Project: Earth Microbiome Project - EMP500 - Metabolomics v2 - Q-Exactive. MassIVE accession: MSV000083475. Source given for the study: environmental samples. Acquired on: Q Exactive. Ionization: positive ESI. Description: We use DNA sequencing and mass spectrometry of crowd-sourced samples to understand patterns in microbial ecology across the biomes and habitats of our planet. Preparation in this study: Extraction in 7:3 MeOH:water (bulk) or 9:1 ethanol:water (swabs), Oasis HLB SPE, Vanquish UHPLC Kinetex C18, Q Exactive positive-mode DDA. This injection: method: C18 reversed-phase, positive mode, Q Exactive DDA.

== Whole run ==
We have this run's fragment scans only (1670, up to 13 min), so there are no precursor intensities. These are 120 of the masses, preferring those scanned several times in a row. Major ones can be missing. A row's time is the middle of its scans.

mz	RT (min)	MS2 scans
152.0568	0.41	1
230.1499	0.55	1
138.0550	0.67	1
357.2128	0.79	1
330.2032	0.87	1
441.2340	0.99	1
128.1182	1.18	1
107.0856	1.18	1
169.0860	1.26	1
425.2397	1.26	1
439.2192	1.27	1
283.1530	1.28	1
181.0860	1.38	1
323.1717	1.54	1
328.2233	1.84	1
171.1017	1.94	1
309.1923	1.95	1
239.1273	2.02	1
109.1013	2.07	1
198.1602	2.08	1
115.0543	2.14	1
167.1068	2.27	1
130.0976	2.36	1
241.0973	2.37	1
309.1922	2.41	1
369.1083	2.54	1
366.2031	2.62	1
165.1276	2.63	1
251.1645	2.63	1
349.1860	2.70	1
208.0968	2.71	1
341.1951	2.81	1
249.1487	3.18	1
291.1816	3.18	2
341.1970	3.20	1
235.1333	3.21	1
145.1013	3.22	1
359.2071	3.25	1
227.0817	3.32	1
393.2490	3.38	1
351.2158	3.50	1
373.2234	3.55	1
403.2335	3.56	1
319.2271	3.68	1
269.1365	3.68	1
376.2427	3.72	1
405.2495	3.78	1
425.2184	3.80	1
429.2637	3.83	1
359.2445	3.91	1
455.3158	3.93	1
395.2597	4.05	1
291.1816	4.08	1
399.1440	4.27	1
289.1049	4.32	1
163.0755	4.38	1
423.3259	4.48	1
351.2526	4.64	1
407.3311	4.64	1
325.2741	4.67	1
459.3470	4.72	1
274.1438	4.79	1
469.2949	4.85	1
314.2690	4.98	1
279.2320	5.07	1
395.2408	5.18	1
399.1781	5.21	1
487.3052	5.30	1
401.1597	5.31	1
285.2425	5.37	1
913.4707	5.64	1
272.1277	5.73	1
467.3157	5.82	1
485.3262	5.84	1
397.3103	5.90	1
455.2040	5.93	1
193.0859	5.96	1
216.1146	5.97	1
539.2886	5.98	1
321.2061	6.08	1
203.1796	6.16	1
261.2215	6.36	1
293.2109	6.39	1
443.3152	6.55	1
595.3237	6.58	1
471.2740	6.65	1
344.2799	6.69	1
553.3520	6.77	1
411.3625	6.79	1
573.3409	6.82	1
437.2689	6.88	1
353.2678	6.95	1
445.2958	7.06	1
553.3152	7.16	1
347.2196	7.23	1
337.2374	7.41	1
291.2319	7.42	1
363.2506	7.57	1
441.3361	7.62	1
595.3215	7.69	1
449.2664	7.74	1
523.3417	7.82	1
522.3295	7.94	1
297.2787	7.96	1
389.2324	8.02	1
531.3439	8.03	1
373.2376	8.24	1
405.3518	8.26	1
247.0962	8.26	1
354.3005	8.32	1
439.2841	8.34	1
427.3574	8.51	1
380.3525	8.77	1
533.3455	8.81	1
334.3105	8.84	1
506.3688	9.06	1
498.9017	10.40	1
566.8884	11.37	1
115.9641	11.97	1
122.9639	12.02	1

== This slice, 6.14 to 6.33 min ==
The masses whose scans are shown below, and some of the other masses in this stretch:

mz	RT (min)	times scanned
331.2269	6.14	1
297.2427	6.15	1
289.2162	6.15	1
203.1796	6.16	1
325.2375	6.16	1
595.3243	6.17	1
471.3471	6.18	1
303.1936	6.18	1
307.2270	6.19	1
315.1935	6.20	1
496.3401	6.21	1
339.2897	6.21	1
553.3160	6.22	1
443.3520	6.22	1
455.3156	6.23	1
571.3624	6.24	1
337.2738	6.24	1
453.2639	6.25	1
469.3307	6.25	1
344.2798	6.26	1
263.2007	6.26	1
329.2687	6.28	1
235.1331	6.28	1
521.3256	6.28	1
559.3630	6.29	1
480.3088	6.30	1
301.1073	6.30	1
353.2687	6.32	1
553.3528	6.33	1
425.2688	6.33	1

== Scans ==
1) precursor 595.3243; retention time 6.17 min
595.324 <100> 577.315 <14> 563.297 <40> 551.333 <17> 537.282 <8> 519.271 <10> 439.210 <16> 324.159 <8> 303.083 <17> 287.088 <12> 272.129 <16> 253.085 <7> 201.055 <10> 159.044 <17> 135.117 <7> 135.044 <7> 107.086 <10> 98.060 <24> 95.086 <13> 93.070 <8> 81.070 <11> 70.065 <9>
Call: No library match. Formula: undetermined. Losses from the precursor: H2O to 577.315, CH4O to 563.297, CO2 to 551.333. Small ions: 107.086 C8H11+, 98.060 C5H8NO+, 95.086 C7H11+, 93.070 C7H9+, 81.070 C6H9+, 70.065 C4H8N+. Commonly read as 70.065 (proline immonium), though other structures fit.

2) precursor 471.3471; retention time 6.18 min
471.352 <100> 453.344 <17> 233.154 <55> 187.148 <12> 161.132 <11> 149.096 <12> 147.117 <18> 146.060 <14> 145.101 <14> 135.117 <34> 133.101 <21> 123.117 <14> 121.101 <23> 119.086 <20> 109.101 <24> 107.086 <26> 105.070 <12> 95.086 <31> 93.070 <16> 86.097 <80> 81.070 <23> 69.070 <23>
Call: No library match. Formula: undetermined. Small ions: 161.132 C12H17+, 149.096 C10H13O+, 145.101 C11H13+, 119.086 C9H11+, 109.101 C8H13+, 107.086 C8H11+, 105.070 C8H9+, 95.086 C7H11+, 93.070 C7H9+, 86.097 C5H12N+, 81.070 C6H9+, 69.070 C5H9+. Commonly read as 86.097 (leucine or isoleucine immonium), though other structures fit.

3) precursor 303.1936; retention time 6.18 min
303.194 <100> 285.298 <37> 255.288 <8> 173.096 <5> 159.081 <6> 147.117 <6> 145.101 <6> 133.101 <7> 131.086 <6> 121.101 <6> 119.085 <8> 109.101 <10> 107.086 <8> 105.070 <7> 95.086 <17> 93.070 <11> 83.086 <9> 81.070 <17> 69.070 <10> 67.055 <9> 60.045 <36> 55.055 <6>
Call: Ion formula probably C17H28NaO3+. This ion alone may not settle the call.
Peaks: 55.055 C4H7+; 67.055 C5H7+; 69.070 C5H9+; 81.070 C6H9+; 83.086 C6H11+; 93.070 C7H9+; 95.086 C7H11+; 105.070 C8H9+ (C9H19NaO3 lost); 107.086 C8H11+ (C9H17NaO3 lost); 109.101 C8H13+ (C9H15NaO3 lost); 119.085 C9H11+ (C8H17NaO3 lost); 131.086 C10H11+; 145.101 C11H13+; 159.081 C11H11O+; 303.194 C17H28NaO3+ (precursor)

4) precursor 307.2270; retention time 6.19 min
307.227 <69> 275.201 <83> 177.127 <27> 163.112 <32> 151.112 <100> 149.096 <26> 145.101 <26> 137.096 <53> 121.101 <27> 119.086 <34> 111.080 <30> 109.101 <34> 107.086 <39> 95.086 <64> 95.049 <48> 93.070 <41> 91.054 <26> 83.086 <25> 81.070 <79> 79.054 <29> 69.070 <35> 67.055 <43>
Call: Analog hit: FA 18:3;O2 | [M+H-H2O]+ | delta +14.0157 | +CH2. Ion formula C19H31O3+. Reads as one more CH2 (methylated form or homolog). The formula is firmer than the structure.
Peaks: 67.055 C5H7+; 69.070 C5H9+; 79.054 C6H7+; 81.070 C6H9+; 83.086 C6H11+; 91.054 C7H7+; 93.070 C7H9+; 95.049 C6H7O+; 95.086 C7H11+; 107.086 C8H11+; 109.101 C8H13+ (C11H18O3 lost); 111.080 C7H11O+ (C12H20O2 lost); 119.086 C9H11+ (C10H20O3 lost); 137.096 C9H13O+ (C10H18O2 lost); 145.101 C11H13+ (C8H18O3 lost); 149.096 C10H13O+ (C9H18O2 lost); 151.112 C10H15O+ (C9H16O2 lost); 163.112 C11H15O+ (C8H16O2 lost); 177.127 C12H17O+ (C7H14O2 lost); 275.201 C18H27O2+ (CH4O lost); 307.227 C19H31O3+ (precursor)

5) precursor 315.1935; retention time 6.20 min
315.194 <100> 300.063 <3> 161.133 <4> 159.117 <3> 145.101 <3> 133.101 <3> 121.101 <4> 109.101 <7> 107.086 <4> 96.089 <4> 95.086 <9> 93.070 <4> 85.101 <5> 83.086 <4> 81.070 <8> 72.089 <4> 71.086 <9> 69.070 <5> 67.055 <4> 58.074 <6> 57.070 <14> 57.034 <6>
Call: Composition C18H28NaO3+; not identified further. This ion alone may not settle the call.
Peaks: 57.034 C3H5O+; 57.070 C4H9+; 67.055 C5H7+; 69.070 C5H9+; 71.086 C5H11+; 81.070 C6H9+; 83.086 C6H11+; 85.101 C6H13+; 93.070 C7H9+; 95.086 C7H11+; 107.086 C8H11+; 109.101 C8H13+; 145.101 C11H13+ (C7H15NaO3 lost); 159.117 C12H15+ (C6H13NaO3 lost); 161.133 C12H17+ (C6H11NaO3 lost); 315.194 C18H28NaO3+ (precursor)

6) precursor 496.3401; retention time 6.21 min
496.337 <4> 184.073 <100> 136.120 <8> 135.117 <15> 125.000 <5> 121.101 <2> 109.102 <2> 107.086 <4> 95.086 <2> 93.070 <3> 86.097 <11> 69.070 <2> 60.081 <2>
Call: Composition C24H51NO7P+; not identified further.
Peaks: 86.097 C5H12N+; 125.000 C2H6O4P+; 184.073 C5H15NO4P+; 496.337 C24H51NO7P+ (precursor)

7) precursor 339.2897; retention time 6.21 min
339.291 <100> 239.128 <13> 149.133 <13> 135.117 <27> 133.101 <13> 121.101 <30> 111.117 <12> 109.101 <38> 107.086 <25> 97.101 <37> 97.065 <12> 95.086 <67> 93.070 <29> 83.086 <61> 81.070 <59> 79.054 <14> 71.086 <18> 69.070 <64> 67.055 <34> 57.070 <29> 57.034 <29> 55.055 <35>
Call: Ion C21H39O3+, likely [M+H-H2O]+ of C21H40O4; structure open. Class: Glycerolipids.
Peaks: 55.055 C4H7+; 57.034 C3H5O+; 57.070 C4H9+; 67.055 C5H7+; 69.070 C5H9+; 71.086 C5H11+; 79.054 C6H7+; 81.070 C6H9+; 83.086 C6H11+; 93.070 C7H9+; 95.086 C7H11+; 97.065 C6H9O+; 97.101 C7H13+; 107.086 C8H11+; 109.101 C8H13+; 111.117 C8H15+; 149.133 C11H17+ (C10H22O3 lost); 339.291 C21H39O3+ (precursor)

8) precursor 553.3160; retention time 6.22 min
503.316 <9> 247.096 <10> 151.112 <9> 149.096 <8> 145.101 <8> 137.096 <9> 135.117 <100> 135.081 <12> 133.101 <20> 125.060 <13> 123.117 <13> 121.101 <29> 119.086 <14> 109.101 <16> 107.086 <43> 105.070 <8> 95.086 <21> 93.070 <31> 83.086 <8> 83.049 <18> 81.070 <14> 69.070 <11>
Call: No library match. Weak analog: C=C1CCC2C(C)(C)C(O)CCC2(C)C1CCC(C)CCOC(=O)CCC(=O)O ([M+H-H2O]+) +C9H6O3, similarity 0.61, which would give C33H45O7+. Tentative formulas, best first: C33H45O7+, score 0.89. If C33H45O7+: fragment formulas: 247.096 C14H15O4+, 151.112 C10H15O+, 149.096 C10H13O+, 145.101 C11H13+, 137.096 C9H13O+, 135.081 C9H11O+, 125.060 C7H9O2+, 119.086 C9H11+, 109.101 C8H13+, 107.086 C8H11+, 105.070 C8H9+, 95.086 C7H11+, 93.070 C7H9+, 83.086 C6H11+, 83.049 C5H7O+, 81.070 C6H9+, 69.070 C5H9+.

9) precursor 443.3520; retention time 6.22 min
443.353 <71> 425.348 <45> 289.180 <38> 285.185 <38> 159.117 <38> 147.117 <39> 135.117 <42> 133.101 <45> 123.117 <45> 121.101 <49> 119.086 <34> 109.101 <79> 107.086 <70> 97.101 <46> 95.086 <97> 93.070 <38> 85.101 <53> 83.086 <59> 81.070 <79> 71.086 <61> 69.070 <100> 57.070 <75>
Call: Level 3: related to the [M+H-H2O]+ ion of cholestan-6-oxo-3,5-diol (LMST01010126), CC(C)CCCC(C)C1CCC2C3CC(=O)C4(O)CC(O)CCC4(C)C3CCC12C, with +C2H2O (+42.0106 Da). That gives C29H47O3+. The scaffold is a hypothesis.
Peaks: 57.070 C4H9+; 69.070 C5H9+; 71.086 C5H11+; 81.070 C6H9+; 83.086 C6H11+; 93.070 C7H9+; 95.086 C7H11+; 97.101 C7H13+; 107.086 C8H11+; 109.101 C8H13+; 119.086 C9H11+; 159.117 C12H15+; 443.353 C29H47O3+ (precursor)

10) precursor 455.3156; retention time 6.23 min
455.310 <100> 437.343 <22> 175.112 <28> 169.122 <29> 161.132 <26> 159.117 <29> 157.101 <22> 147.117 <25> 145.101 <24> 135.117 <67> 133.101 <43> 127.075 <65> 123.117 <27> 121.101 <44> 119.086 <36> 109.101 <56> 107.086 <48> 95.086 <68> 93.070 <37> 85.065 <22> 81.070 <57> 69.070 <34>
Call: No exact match. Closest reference: enoxolone, CC1(C(=O)O)CCC2(C)CCC3(C)C(=CC(=O)C4C5(C)CCC(O)C(C)(C)C5CCC43C)C2C1 ([M+H-H2O]+ 453.3363), shifted by +1.9793 (+O -CH2). That gives C29H43O4+. The link is tentative.
Peaks: 69.070 C5H9+; 81.070 C6H9+; 85.065 C5H9O+; 93.070 C7H9+; 95.086 C7H11+; 107.086 C8H11+; 109.101 C8H13+; 119.086 C9H11+; 145.101 C11H13+; 157.101 C12H13+; 159.117 C12H15+; 161.132 C12H17+; 175.112 C12H15O+; 455.310 C29H43O4+ (precursor)

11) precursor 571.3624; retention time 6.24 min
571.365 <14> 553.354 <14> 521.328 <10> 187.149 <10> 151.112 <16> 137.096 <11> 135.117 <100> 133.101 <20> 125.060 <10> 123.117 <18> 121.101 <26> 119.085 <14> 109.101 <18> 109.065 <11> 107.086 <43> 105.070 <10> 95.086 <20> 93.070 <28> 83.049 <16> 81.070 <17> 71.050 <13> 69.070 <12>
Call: Composition C34H51O7+; not identified further.
Peaks: 69.070 C5H9+; 71.050 C4H7O+; 81.070 C6H9+; 83.049 C5H7O+; 93.070 C7H9+; 95.086 C7H11+; 105.070 C8H9+; 107.086 C8H11+; 109.065 C7H9O+; 109.101 C8H13+; 119.085 C9H11+; 125.060 C7H9O2+; 137.096 C9H13O+; 151.112 C10H15O+; 187.149 C14H19+; 521.328 C33H45O5+; 553.354 C34H49O6+ (H2O lost); 571.365 C34H51O7+ (precursor)

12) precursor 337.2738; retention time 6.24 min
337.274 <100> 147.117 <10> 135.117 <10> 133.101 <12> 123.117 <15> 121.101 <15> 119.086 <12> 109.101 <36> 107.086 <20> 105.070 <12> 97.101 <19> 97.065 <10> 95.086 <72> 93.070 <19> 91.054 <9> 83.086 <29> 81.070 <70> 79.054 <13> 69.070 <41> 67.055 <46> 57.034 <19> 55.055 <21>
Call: Composition C21H37O3+; not identified further.
Peaks: 55.055 C4H7+; 57.034 C3H5O+; 67.055 C5H7+; 69.070 C5H9+; 79.054 C6H7+; 81.070 C6H9+; 83.086 C6H11+; 91.054 C7H7+; 93.070 C7H9+; 95.086 C7H11+; 97.065 C6H9O+; 97.101 C7H13+; 105.070 C8H9+; 107.086 C8H11+; 109.101 C8H13+; 119.086 C9H11+; 337.274 C21H37O3+ (precursor)

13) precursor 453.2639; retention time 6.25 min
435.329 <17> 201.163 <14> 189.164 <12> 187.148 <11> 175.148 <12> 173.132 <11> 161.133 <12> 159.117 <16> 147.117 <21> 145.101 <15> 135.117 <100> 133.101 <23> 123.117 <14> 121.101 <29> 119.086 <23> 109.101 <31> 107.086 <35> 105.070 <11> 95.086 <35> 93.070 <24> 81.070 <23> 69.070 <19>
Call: Ion formula probably C28H37O5+.
Peaks: 69.070 C5H9+; 81.070 C6H9+; 93.070 C7H9+; 95.086 C7H11+; 105.070 C8H9+; 107.086 C8H11+; 109.101 C8H13+; 119.086 C9H11+; 145.101 C11H13+; 159.117 C12H15+; 161.133 C12H17+; 173.132 C13H17+; 175.148 C13H19+; 187.148 C14H19+; 189.164 C14H21+; 201.163 C15H21+

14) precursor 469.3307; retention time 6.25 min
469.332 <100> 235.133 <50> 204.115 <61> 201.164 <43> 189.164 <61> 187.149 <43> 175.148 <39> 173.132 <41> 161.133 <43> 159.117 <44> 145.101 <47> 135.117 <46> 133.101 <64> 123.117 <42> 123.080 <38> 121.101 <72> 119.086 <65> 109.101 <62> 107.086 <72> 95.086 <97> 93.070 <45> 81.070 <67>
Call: Composition C30H45O4+; not identified further.
Peaks: 81.070 C6H9+; 93.070 C7H9+; 95.086 C7H11+; 107.086 C8H11+; 109.101 C8H13+; 119.086 C9H11+; 123.080 C8H11O+; 145.101 C11H13+; 159.117 C12H15+; 161.133 C12H17+; 173.132 C13H17+; 175.148 C13H19+; 187.149 C14H19+; 189.164 C14H21+; 201.164 C15H21+; 204.115 C13H16O2+•; 235.133 C14H19O3+; 469.332 C30H45O4+ (precursor)

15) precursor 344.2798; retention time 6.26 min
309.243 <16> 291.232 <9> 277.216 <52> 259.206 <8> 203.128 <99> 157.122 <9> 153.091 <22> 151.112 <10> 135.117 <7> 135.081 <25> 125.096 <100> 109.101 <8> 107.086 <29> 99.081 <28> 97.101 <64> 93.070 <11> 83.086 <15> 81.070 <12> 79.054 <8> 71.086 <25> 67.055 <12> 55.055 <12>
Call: Composition C19H38NO4+; not identified further.
Peaks: 55.055 C4H7+; 67.055 C5H7+; 71.086 C5H11+; 79.054 C6H7+; 81.070 C6H9+; 83.086 C6H11+; 93.070 C7H9+; 97.101 C7H13+; 99.081 C6H11O+; 107.086 C8H11+; 109.101 C8H13+; 125.096 C8H13O+; 135.081 C9H11O+; 151.112 C10H15O+; 153.091 C9H13O2+; 157.122 C9H17O2+ (C10H21NO2 lost); 203.128 C10H19O4+ (C9H19N lost); 259.206 C18H27O+; 277.216 C18H29O2+; 291.232 C19H31O2+ (2 H2O + NH3 lost); 309.243 C19H33O3+ (H2O + NH3 lost)

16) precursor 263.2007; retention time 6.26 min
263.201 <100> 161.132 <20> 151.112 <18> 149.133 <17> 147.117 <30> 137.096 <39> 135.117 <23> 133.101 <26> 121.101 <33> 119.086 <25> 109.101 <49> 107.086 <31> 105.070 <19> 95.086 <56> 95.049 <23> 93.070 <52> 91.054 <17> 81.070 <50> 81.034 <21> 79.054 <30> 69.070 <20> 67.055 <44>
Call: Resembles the [M+H-H2O]+ spectrum of FA 18:3;O (m/z 277.2162); the precursor differs by -CH2. That gives C17H27O2+.
Peaks: 67.055 C5H7+ (C12H20O2 lost); 69.070 C5H9+ (C12H18O2 lost); 79.054 C6H7+ (C11H20O2 lost); 81.034 C5H5O+ (C12H22O lost); 81.070 C6H9+ (C11H18O2 lost); 91.054 C7H7+ (C10H20O2 lost); 93.070 C7H9+ (C10H18O2 lost); 95.049 C6H7O+ (C11H20O lost); 95.086 C7H11+ (C10H16O2 lost); 105.070 C8H9+ (C9H18O2 lost); 107.086 C8H11+ (C9H16O2 lost); 109.101 C8H13+ (C9H14O2 lost); 119.086 C9H11+ (C8H16O2 lost); 137.096 C9H13O+ (C8H14O lost); 149.133 C11H17+ (C6H10O2 lost); 151.112 C10H15O+ (C7H12O lost); 161.132 C12H17+ (C5H10O2 lost); 263.201 C17H27O2+ (precursor)

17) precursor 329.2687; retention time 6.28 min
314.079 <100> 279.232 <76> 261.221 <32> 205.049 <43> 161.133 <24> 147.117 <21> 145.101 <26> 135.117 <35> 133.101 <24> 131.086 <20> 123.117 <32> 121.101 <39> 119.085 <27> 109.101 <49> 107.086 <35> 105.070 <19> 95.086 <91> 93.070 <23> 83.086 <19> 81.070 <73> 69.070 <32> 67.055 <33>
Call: Ion C19H37O4+, likely [M+H]+ of C19H36O4; structure open.
Peaks: 67.055 C5H7+; 69.070 C5H9+; 81.070 C6H9+; 83.086 C6H11+; 93.070 C7H9+; 95.086 C7H11+; 105.070 C8H9+; 107.086 C8H11+; 109.101 C8H13+; 119.085 C9H11+; 131.086 C10H11+; 145.101 C11H13+; 161.133 C12H17+; 261.221 C18H29O+; 279.232 C18H31O2+

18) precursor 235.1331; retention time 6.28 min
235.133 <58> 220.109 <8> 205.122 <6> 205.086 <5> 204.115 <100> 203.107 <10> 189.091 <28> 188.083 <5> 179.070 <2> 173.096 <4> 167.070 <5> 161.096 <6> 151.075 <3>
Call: Composition C14H19O3+; not identified further.
Peaks: 161.096 C11H13O+ (C3H6O2 lost); 167.070 C9H11O3+ (C5H8 lost); 189.091 C12H13O2+ (C2H6O lost); 203.107 C13H15O2+ (CH4O lost); 204.115 C13H16O2+•; 205.086 C12H13O3+ (C2H6 lost); 205.122 C13H17O2+ (CH2O lost); 235.133 C14H19O3+ (precursor)

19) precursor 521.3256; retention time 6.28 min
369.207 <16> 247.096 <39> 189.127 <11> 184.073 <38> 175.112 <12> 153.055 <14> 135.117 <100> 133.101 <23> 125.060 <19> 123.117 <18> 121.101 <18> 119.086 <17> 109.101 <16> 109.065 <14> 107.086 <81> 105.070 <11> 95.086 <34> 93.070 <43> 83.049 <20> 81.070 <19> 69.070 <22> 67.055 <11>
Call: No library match. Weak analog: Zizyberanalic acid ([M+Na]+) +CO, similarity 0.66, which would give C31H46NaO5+. Tentative formulas, best first: C33H45O5+, score 0.88. If C33H45O5+: fragments: 369.207 C23H29O4+, 247.096 C14H15O4+, 189.127 C13H17O+, 175.112 C12H15O+, 153.055 C8H9O3+, 125.060 C7H9O2+, 119.086 C9H11+, 109.101 C8H13+, 109.065 C7H9O+, 107.086 C8H11+, 105.070 C8H9+, 95.086 C7H11+, 93.070 C7H9+, 83.049 C5H7O+, 81.070 C6H9+, 69.070 C5H9+, 67.055 C5H7+.

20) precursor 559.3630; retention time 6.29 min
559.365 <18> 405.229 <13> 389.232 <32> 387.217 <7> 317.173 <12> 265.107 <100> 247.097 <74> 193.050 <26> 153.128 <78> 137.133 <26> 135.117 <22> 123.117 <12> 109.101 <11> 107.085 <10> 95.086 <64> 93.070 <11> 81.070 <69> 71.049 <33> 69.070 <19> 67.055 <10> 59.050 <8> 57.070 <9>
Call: Composition C33H51O7+; not identified further.
Peaks: 57.070 C4H9+; 59.050 C3H7O+; 67.055 C5H7+; 69.070 C5H9+; 71.049 C4H7O+; 81.070 C6H9+; 93.070 C7H9+; 95.086 C7H11+; 107.085 C8H11+; 109.101 C8H13+; 137.133 C10H17+; 153.128 C10H17O+; 193.050 C10H9O4+; 247.097 C14H15O4+; 265.107 C14H17O5+; 387.217 C23H31O5+ (C10H20O2 lost); 389.232 C23H33O5+ (C10H18O2 lost); 559.365 C33H51O7+ (precursor)

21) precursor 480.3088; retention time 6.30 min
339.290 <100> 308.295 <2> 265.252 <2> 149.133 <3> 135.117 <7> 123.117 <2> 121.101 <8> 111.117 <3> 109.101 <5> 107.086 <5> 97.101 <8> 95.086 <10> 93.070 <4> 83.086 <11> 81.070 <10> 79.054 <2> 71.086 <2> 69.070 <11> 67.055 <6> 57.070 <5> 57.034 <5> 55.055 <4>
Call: Fragments are those of a lysophosphatidylethanolamine. Mass fits LPE 18:1, C23H46NO7P, as [M+H]+.
Peaks: 55.055 C4H7+; 57.034 C3H5O+; 57.070 C4H9+; 67.055 C5H7+; 69.070 C5H9+; 81.070 C6H9+; 83.086 C6H11+; 95.086 C7H11+; 97.101 C7H13+; 107.086 C8H11+; 109.101 C8H13+; 339.290 C21H39O3+ (C2H8NO4P lost)

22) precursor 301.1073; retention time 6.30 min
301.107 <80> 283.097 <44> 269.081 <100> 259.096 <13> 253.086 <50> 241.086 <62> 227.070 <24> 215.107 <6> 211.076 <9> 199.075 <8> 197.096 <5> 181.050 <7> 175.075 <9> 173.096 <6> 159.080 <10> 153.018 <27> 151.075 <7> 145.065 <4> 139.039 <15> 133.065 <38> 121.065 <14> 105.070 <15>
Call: Composition C17H17O5+; not identified further.
Peaks: 105.070 C8H9+ (C9H8O5 lost); 121.065 C8H9O+ (C9H8O4 lost); 133.065 C9H9O+ (C8H8O4 lost); 139.039 C7H7O3+ (C10H10O2 lost); 145.065 C10H9O+ (C7H8O4 lost); 151.075 C9H11O2+ (C8H6O3 lost); 153.018 C7H5O4+ (C10H12O lost); 159.080 C11H11O+ (C6H6O4 lost); 173.096 C12H13O+ (C5H4O4 lost); 175.075 C11H11O2+ (C6H6O3 lost); 181.050 C9H9O4+ (C8H8O lost); 197.096 C14H13O+ (C3H4O4 lost); 199.075 C13H11O2+ (C4H6O3 lost); 211.076 C14H11O2+ (C3H6O3 lost); 215.107 C14H15O2+ (C3H2O3 lost); 227.070 C14H11O3+ (C3H6O2 lost); 241.086 C15H13O3+ (C2H4O2 lost); 253.086 C16H13O3+ (CH4O2 lost); 259.096 C15H15O4+ (C2H2O lost); 269.081 C16H13O4+ (CH4O lost); 283.097 C17H15O4+ (H2O lost); 301.107 C17H17O5+ (precursor)

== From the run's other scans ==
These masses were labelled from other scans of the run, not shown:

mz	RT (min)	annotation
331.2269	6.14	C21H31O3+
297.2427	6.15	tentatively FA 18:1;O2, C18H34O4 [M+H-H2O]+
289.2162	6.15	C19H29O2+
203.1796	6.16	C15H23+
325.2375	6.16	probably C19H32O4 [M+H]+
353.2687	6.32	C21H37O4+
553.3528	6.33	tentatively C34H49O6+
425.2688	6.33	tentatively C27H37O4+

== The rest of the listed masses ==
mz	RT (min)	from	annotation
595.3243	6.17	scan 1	unassigned
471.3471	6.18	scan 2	unassigned
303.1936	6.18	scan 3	tentatively C17H28NaO3+
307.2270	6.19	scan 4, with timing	probably [M+H-H2O]+ of the molecule that gives 325.2375 (C19H32O4)
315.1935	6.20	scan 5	probably C18H28NaO3+
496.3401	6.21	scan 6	C24H51NO7P+
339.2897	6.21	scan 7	probably C21H40O4 [M+H-H2O]+
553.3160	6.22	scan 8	unassigned
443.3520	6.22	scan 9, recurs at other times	C29H47O3+ (perhaps background, or a peak's tail)
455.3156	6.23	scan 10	C29H43O4+
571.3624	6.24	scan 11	C34H51O7+
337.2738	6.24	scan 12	C21H37O3+
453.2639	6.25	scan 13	tentatively C28H37O5+
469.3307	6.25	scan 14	C30H45O4+
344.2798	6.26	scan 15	C19H38NO4+
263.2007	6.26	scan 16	C17H27O2+
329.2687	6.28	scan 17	probably C19H36O4 [M+H]+
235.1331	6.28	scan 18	C14H19O3+
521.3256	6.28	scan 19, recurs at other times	unassigned (perhaps background, or a peak's tail)
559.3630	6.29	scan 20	C33H51O7+
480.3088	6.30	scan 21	LPE 18:1, C23H46NO7P [M+H]+
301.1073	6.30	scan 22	C17H17O5+

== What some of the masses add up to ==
- At 6.16 min, 2 masses probably come from one molecule, C19H32O4: 325.2375 [M+H]+ and 307.2270 [M+H-H2O]+.